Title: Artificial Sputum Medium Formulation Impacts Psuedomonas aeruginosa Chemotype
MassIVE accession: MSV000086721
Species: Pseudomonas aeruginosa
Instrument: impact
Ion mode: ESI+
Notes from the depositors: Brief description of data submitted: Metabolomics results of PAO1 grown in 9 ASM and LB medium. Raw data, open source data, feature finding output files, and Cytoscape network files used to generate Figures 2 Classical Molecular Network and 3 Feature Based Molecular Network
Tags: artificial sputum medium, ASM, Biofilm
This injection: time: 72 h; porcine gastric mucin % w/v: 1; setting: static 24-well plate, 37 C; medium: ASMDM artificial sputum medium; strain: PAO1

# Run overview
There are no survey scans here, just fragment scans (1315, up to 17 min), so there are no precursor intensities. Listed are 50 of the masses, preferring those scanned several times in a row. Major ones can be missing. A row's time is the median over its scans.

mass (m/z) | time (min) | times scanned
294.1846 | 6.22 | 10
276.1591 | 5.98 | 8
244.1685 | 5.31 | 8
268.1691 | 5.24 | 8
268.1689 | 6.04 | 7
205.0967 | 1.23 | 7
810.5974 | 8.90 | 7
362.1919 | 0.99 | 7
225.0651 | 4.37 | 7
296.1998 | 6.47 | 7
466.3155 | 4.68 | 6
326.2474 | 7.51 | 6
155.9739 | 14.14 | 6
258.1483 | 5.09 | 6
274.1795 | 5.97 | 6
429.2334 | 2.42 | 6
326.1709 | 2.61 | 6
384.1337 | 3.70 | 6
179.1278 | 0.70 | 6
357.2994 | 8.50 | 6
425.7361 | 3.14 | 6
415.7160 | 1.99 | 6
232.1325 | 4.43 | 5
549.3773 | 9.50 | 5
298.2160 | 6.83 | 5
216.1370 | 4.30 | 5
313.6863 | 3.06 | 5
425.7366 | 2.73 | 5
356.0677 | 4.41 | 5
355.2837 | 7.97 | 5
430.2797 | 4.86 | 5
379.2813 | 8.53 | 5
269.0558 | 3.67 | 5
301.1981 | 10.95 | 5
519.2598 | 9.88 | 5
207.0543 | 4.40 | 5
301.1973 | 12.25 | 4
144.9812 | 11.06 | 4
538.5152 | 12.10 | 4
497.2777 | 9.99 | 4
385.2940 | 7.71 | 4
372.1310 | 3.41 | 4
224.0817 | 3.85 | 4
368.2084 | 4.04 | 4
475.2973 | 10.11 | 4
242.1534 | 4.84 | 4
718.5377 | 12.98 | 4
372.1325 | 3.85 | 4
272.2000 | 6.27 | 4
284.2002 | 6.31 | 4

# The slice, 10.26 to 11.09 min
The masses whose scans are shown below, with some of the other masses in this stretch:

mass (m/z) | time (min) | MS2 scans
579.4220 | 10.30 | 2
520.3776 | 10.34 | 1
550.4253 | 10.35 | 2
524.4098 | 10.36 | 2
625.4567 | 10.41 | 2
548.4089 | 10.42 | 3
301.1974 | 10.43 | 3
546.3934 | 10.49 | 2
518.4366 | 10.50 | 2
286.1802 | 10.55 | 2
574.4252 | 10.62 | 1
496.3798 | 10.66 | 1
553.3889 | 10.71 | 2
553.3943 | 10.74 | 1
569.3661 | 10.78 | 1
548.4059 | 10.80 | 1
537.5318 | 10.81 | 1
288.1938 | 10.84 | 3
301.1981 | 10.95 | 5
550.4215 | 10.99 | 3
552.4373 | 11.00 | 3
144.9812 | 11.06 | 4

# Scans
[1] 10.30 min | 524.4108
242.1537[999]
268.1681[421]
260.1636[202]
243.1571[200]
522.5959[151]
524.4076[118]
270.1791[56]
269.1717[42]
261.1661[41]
Likely formula C34H53NO3 ([M+H]+, ion C34H54NO3+). A better scan would help confirm this. (p = 0.80).
Assigned peaks:
242.1537 C16H20NO+
260.1636 C16H22NO2+
268.1681 C18H22NO+
524.4076 C34H54NO3+ precursor

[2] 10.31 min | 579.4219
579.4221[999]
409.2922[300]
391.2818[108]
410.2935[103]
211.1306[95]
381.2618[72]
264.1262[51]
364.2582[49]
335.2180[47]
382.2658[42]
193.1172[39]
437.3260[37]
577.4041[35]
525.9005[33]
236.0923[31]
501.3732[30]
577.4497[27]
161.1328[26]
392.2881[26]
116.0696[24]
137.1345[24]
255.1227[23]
Neutral losses: C6H6 to 501.3732. By mass alone: 116.0696 C5H10NO2+.

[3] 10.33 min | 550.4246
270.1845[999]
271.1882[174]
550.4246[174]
Best ion formula, uncertain: C36H56NO3+. (p = 0.53).
Assigned peaks:
270.1845 C18H24NO+
550.4246 C36H56NO3+ precursor
Ranked candidates for C36H55NO3 [M+H]+:
CCCCCC=CCC=CCCCCCCCC(=O)OCCCCCCCCCc1cc(=O)c2ccccc2[nH]1 (in silico) 0.11
not listed 0.89

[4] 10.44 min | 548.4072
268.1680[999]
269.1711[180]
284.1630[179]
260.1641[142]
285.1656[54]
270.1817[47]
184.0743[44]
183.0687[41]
Best ion formula, uncertain: C36H54NO3+. (p = 0.50).
Assigned peaks:
260.1641 C16H22NO2+
268.1680 C18H22NO+
284.1630 C18H22NO2+

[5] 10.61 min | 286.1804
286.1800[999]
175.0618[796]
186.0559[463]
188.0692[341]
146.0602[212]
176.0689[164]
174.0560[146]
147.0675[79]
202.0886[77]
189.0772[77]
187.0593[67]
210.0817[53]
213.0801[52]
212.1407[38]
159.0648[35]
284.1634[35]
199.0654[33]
Likely formula C18H23NO2 ([M+H]+, ion C18H24NO2+). A better scan would help confirm this. (p = 0.86).
Assigned peaks:
146.0602 C9H8NO+
175.0618 C10H9NO2+•
188.0692 C11H10NO2+ loss of C7H14
286.1800 C18H24NO2+ precursor
Ranked candidates for C18H23NO2 [M+H]+:
1-hydroxy-2-(non-1-en-1-yl)quinolin-4-one, CCCCCCCC=Cc1cc(=O)c2ccccc2n1O 0.26
CCCCCCCC=Cc1[nH]c2ccccc2c(=O)c1O (in silico) 0.10
not listed 0.64

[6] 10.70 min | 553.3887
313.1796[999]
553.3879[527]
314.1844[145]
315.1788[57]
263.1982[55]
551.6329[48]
Likely formula C30H58O5S ([M+Na]+, ion C30H58NaO5S+). (p = 0.71).
Assigned peaks:
263.1982 C15H28NaO2+
313.1796 C15H30NaO3S+
553.3879 C30H58NaO5S+ precursor
Ranked candidates for C30H58O5S [M+Na]+:
Didodecyl 3,3'-sulphinylbispropionate, CCCCCCCCCCCCOC(=O)CC[S+]([O-])CCC(=O)OCCCCCCCCCCCC 0.37
not listed 0.63

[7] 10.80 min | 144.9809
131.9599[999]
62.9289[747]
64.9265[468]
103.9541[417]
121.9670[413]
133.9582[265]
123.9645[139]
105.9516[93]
Reads as inorganic or metal-containing ion. (p = 0.80)

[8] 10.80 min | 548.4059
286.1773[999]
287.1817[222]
Best ion formula, uncertain: C34H55NNaO3+. This ion alone may not settle the call. (p = 0.54).
Assigned peaks:
286.1773 C16H25NNaO2+

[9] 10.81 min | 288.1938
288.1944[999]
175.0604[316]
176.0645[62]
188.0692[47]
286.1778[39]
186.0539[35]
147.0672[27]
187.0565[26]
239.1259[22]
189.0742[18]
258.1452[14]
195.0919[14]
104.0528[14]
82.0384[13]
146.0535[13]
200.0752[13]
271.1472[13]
Composition C18H26NO2+; not identified further. A better scan would help confirm this.

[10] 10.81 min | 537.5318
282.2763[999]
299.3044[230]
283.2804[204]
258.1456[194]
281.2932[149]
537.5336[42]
Best ion formula, uncertain: C34H69N2O2+. A better scan would help confirm this. Much of the strong signal is not assigned to this ion.

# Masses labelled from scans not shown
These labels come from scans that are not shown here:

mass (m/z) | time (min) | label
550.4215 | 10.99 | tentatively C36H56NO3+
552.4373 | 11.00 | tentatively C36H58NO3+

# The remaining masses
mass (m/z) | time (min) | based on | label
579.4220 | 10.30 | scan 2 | unlabelled
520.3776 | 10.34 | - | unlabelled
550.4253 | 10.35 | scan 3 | tentatively C36H56NO3+
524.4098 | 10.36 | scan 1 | probably C34H53NO3 [M+H]+
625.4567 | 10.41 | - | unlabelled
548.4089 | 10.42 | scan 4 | tentatively C36H54NO3+
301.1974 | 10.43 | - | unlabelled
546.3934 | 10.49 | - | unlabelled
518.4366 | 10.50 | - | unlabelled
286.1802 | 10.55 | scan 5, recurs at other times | probably C18H23NO2 [M+H]+ (perhaps background, or a peak's tail)
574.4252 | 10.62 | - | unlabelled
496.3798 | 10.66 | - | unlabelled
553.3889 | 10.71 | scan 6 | probably C30H58O5S [M+Na]+
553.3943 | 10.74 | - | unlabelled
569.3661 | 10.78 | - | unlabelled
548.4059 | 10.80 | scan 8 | tentatively C34H55NNaO3+
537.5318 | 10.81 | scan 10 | tentatively C34H69N2O2+ (the spectrum may be mixed)
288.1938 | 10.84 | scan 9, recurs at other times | probably C18H26NO2+ (perhaps background, or a peak's tail)
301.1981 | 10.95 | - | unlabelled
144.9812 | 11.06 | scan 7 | probably an inorganic or metal-containing ion